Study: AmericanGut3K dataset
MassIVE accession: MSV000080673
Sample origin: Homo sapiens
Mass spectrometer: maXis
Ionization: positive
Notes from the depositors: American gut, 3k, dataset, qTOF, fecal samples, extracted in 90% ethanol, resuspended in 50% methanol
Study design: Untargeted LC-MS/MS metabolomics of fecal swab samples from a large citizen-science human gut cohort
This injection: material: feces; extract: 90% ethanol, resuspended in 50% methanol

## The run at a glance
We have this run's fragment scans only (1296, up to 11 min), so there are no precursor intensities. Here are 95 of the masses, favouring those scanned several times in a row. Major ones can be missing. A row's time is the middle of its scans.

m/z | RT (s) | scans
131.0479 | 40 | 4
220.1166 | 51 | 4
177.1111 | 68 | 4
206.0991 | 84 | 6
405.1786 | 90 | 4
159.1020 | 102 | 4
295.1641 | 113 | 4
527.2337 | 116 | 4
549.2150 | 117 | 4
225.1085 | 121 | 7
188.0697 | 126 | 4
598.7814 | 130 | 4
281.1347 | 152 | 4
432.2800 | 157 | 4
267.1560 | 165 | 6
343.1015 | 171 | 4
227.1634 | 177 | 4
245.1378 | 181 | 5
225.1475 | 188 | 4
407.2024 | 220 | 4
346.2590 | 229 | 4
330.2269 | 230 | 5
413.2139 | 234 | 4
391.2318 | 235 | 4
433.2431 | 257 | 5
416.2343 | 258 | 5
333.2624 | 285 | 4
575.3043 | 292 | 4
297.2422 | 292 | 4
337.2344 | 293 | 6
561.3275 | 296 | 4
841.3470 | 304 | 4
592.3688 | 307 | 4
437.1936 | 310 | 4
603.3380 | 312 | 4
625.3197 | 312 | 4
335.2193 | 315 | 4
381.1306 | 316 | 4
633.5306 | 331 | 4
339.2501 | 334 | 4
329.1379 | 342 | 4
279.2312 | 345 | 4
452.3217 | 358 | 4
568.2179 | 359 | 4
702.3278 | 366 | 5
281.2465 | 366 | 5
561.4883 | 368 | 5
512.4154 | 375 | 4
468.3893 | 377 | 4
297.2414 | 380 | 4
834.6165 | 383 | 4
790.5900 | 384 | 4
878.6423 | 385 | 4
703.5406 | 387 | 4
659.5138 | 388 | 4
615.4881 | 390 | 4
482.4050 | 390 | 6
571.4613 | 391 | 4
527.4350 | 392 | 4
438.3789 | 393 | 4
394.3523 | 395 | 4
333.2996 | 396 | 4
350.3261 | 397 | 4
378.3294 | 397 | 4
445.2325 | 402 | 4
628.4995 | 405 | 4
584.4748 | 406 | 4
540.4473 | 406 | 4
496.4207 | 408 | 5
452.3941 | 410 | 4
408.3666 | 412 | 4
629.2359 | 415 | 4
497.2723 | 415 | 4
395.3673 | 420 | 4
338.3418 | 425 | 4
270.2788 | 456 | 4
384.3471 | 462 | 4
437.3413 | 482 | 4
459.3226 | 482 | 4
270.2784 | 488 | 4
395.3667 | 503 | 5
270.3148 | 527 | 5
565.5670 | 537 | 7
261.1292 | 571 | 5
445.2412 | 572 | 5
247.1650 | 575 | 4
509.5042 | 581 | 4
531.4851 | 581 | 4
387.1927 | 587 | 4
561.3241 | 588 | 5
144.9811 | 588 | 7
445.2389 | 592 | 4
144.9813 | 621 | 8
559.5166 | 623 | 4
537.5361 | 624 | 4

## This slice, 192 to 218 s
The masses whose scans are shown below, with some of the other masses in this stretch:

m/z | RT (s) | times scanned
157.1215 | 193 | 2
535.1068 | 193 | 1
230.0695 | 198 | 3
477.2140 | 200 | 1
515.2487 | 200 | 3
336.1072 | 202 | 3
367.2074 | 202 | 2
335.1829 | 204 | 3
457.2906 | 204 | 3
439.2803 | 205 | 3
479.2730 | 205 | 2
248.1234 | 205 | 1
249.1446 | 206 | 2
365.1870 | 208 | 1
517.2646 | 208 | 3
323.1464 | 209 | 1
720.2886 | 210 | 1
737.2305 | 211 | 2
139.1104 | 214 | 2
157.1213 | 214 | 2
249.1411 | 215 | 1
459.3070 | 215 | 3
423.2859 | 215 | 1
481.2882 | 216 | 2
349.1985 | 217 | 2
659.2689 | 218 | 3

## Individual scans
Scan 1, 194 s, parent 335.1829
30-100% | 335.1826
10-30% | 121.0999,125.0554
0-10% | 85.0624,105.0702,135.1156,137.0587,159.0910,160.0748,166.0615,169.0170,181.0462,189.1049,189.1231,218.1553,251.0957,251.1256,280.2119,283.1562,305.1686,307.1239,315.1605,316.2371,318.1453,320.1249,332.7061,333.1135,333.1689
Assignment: Tentative composition C19H27O5+. This scan alone may not settle the call.

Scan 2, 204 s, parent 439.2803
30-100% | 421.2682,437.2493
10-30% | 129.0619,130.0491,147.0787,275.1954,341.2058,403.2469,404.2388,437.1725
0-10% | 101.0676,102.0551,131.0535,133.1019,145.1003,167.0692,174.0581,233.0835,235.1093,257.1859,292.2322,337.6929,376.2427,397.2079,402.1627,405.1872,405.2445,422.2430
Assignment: Tentative composition C23H39N2O6+.

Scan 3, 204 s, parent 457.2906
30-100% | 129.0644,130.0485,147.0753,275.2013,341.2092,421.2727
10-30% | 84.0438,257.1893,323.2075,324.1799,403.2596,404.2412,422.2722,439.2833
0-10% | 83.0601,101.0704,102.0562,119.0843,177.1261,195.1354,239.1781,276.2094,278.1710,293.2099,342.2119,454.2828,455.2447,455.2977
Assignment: Ion C23H41N2O7+, likely [M+H]+ of C23H40N2O7; structure open. Likely class: Carboxylic acids and derivatives.
Peak formulas, by exact mass:
  404.2412 C23H34NO5+ (loss of 2 H2O + NH3)
  403.2596 C23H35N2O4+ (loss of 3 H2O)
  341.2092 C22H29O3+
  324.1799 C17H26NO5+ (loss of C6H15NO2)
  323.2075 C15H31O7+ (loss of C8H10N2)
  293.2099 C18H29O3+ (loss of C5H12N2O4)
  275.2013 C18H27O2+ (loss of C5H14N2O5)
  239.1781 C18H23+
  177.1261 C12H17O+
  147.0753 C5H11N2O3+
  119.0843 C9H11+
  101.0704 C4H9N2O+
  84.0438 C4H6NO+
  83.0601 C4H7N2+

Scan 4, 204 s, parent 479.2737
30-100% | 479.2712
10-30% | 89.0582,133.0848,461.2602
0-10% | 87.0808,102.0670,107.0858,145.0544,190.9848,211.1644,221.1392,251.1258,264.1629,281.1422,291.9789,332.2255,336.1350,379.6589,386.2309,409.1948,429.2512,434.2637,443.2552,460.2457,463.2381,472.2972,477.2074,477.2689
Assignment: Comes out with scan 3, and together they fit one molecule, C23H40N2O7, as [M+H]+ there and [M+Na]+ here. So this ion is probably C23H40N2NaO7+.

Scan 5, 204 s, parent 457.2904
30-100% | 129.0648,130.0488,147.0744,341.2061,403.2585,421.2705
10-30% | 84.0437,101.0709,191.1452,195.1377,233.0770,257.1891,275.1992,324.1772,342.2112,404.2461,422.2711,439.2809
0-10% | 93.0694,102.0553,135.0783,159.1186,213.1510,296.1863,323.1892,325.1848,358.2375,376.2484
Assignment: Ion C23H41N2O7+, likely [M+H]+ of C23H40N2O7; structure open. Likely class: Carboxylic acids and derivatives.
Peak formulas, by exact mass:
  439.2809 C23H39N2O6+ (loss of H2O)
  421.2705 C23H37N2O5+ (loss of 2 H2O)
  403.2585 C23H35N2O4+ (loss of 3 H2O)
  376.2484 C22H34NO4+
  358.2375 C22H32NO3+
  341.2061 C17H29N2O5+ (loss of C6H12O2)
  296.1863 C16H26NO4+ (loss of C7H15NO3)
  275.1992 C18H27O2+ (loss of C5H14N2O5)
  233.0770 C8H13N2O6+
  195.1377 C12H19O2+
  130.0488 C5H8NO3+
  129.0648 C5H9N2O2+
  102.0553 C4H8NO2+
  101.0709 C4H9N2O+
  93.0694 C7H9+
  84.0437 C4H6NO+

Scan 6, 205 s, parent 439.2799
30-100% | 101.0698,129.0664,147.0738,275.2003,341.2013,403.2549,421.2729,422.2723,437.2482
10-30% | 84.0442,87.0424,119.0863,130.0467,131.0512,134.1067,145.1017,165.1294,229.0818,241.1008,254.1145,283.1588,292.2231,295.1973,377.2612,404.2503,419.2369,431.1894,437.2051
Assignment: Comes out with scan 3, and together they fit one molecule, C23H40N2O7, as [M+H]+ there and [M+H-H2O]+ here. That would make the ion C23H39N2O6+.

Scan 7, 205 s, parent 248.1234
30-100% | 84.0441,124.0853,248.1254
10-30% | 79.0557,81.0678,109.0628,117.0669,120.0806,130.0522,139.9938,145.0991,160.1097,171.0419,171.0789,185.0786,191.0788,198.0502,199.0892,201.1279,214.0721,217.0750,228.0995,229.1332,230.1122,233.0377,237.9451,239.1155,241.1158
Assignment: Neutral losses: H2O to 230.1122. Fragments with one fitting formula: 84.0441 C4H6NO+.

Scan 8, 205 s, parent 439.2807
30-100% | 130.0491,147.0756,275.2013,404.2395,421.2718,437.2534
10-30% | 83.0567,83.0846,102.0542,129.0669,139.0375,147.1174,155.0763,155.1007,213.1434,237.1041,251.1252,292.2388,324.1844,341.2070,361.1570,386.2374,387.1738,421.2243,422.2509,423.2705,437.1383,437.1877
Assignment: Appears at about the same time as scan 3, and together they fit one molecule, C23H40N2O7, as [M+H]+ there and [M+H-H2O]+ here. The ion is then C23H39N2O6+.

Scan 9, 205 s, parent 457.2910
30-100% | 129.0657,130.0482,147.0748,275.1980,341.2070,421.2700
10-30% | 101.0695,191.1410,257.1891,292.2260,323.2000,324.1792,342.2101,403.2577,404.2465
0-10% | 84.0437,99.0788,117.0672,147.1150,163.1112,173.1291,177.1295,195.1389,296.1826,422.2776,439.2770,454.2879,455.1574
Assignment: Tentative composition C23H41N2O7+. Another ion of the same compound would help confirm this.
Peak formulas, by exact mass:
  439.2770 C23H39N2O6+ (loss of H2O)
  421.2700 C23H37N2O5+ (loss of 2 H2O)
  403.2577 C23H35N2O4+ (loss of 3 H2O)
  341.2070 C17H29N2O5+ (loss of C6H12O2)
  324.1792 C17H26NO5+ (loss of C6H15NO2)
  323.2000 C22H27O2+
  292.2260 C18H30NO2+ (loss of C5H11NO5)
  173.1291 C8H17N2O2+
  163.1112 C11H15O+
  129.0657 C5H9N2O2+
  84.0437 C4H6NO+

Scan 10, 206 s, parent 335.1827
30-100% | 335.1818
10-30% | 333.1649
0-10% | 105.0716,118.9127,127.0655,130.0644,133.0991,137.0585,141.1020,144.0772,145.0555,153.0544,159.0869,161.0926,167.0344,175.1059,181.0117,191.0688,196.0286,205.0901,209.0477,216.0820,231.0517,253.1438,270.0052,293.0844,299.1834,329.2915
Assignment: Tentative composition C14H27N2O7+. This spectrum alone may not be enough to confirm it.

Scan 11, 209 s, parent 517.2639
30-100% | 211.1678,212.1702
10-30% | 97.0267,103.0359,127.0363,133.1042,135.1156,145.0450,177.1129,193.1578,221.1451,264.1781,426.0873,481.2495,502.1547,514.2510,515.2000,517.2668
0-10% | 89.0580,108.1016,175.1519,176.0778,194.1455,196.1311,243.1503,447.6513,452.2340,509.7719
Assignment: Tentative composition C25H41O11+.

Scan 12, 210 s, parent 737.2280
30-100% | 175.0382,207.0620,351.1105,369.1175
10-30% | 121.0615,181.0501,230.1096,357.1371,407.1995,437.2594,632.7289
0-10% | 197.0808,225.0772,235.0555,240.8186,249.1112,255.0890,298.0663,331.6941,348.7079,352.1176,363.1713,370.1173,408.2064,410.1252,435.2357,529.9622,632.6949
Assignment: Tentative composition C34H41O18+. Likely class: Cinnamic acids and derivatives.
Peak formulas, by exact mass:
  435.2357 C24H35O7+
  369.1175 C17H21O9+
  363.1713 C27H23O+
  357.1371 C13H25O11+
  351.1105 C10H23O13+
  249.1112 C14H17O4+
  230.1096 C18H14+•
  197.0808 C10H13O4+
  181.0501 C9H9O4+
  175.0382 C10H7O3+

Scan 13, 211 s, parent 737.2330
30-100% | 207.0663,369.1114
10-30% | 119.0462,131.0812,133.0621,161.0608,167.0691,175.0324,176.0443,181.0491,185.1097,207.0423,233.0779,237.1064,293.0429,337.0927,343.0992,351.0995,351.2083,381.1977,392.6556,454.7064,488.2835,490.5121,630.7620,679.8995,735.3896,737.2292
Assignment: Tentative composition C34H41O18+. This scan alone may not settle the call.

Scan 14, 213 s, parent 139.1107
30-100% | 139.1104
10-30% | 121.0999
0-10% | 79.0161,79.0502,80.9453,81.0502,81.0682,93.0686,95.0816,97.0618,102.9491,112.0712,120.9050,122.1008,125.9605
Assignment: Tentative composition C9H15O+. May be an in-source fragment.

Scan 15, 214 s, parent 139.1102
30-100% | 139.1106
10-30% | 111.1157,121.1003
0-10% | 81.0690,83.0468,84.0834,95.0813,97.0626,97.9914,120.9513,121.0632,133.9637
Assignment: Neutral losses: H2O to 121.1003, CO to 111.1157, C3H6 to 97.0626, C4H8 to 83.0468. Fragments with one fitting formula: 121.1003 C9H13+, 111.1157 C8H15+, 81.0690 C6H9+.

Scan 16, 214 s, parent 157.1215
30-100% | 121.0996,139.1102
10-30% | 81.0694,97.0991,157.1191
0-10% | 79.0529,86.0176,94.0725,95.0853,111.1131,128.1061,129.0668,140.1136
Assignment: Tentative composition C9H17O2+. May be an in-source fragment.

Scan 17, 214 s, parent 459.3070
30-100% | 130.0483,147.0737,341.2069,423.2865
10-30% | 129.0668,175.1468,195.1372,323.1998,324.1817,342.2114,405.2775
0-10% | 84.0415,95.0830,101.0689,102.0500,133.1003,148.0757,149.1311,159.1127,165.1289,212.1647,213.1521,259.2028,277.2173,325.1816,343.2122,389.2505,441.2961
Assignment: Tentative composition C26H44NaO5+. Another ion of the same compound would help confirm this.
Peak formulas, by exact mass:
  441.2961 C26H42NaO4+ (loss of H2O)
  341.2069 C20H30NaO3+ (loss of C6H14O2)
  277.2173 C18H29O2+ (loss of C8H15NaO3)
  259.2028 C16H28NaO+
  195.1372 C12H19O2+
  175.1468 C13H19+
  133.1003 C10H13+

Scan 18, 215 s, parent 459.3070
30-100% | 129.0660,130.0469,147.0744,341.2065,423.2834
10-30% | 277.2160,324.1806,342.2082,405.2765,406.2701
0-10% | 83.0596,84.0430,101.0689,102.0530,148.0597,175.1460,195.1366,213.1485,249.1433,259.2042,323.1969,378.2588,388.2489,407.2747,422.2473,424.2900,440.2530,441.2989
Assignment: Tentative composition C23H43N2O7+.
Peak formulas, by exact mass:
  423.2834 C23H39N2O5+ (loss of 2 H2O)
  405.2765 C23H37N2O4+ (loss of 3 H2O)
  388.2489 C23H34NO4+
  341.2065 C17H29N2O5+ (loss of C6H14O2)
  277.2160 C18H29O2+ (loss of C5H14N2O5)
  249.1433 C10H21N2O5+
  213.1485 C12H21O3+
  195.1366 C12H19O2+
  148.0597 C5H10NO4+
  129.0660 C5H9N2O2+
  83.0596 C4H7N2+

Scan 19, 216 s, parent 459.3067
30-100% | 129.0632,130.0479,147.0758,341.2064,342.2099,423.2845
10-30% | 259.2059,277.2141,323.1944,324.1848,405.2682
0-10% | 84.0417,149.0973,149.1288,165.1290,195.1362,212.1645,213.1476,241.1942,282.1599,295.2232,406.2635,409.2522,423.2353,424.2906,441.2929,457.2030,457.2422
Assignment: Tentative composition C23H43N2O7+.
Peak formulas, by exact mass:
  441.2929 C23H41N2O6+ (loss of H2O)
  423.2845 C23H39N2O5+ (loss of 2 H2O)
  341.2064 C17H29N2O5+ (loss of C6H14O2)
  295.2232 C13H31N2O5+ (loss of C10H12O2)
  277.2141 C18H29O2+ (loss of C5H14N2O5)
  241.1942 C18H25+
  213.1476 C12H21O3+
  212.1645 C12H22NO2+
  149.1288 C6H17N2O2+
  147.0758 C5H11N2O3+

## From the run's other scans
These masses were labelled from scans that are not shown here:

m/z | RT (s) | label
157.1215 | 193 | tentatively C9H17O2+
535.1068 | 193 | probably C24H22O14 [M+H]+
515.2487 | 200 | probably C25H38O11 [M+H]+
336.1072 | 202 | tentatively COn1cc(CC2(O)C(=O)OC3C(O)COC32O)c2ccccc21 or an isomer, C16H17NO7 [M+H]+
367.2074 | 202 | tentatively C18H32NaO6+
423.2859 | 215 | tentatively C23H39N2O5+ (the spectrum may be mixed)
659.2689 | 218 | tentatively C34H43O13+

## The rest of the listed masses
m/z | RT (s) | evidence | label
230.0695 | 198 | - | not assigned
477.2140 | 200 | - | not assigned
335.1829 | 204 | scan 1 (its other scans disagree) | tentatively C19H27O5+
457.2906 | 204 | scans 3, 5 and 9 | probably C23H40N2O7 [M+H]+
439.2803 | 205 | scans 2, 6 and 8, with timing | probably [M+H-H2O]+ of the molecule that gives 457.2906 (C23H40N2O7)
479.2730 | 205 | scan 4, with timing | probably [M+Na]+ of the molecule that gives 457.2906 (C23H40N2O7)
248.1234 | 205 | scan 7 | not assigned
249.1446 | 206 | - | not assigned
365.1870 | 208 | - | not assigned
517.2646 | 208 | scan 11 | tentatively C25H41O11+
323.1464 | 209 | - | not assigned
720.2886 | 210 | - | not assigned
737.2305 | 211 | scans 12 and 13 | tentatively C34H41O18+
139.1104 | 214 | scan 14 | tentatively C9H15O+
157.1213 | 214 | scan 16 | tentatively C9H17O2+
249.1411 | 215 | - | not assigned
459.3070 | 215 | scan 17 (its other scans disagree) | tentatively C26H44NaO5+
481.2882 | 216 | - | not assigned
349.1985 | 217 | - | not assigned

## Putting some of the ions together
- At 204 s, 3 masses probably come from one molecule, C23H40N2O7: 457.2906 [M+H]+, 479.2730 [M+Na]+ and 439.2803 [M+H-H2O]+.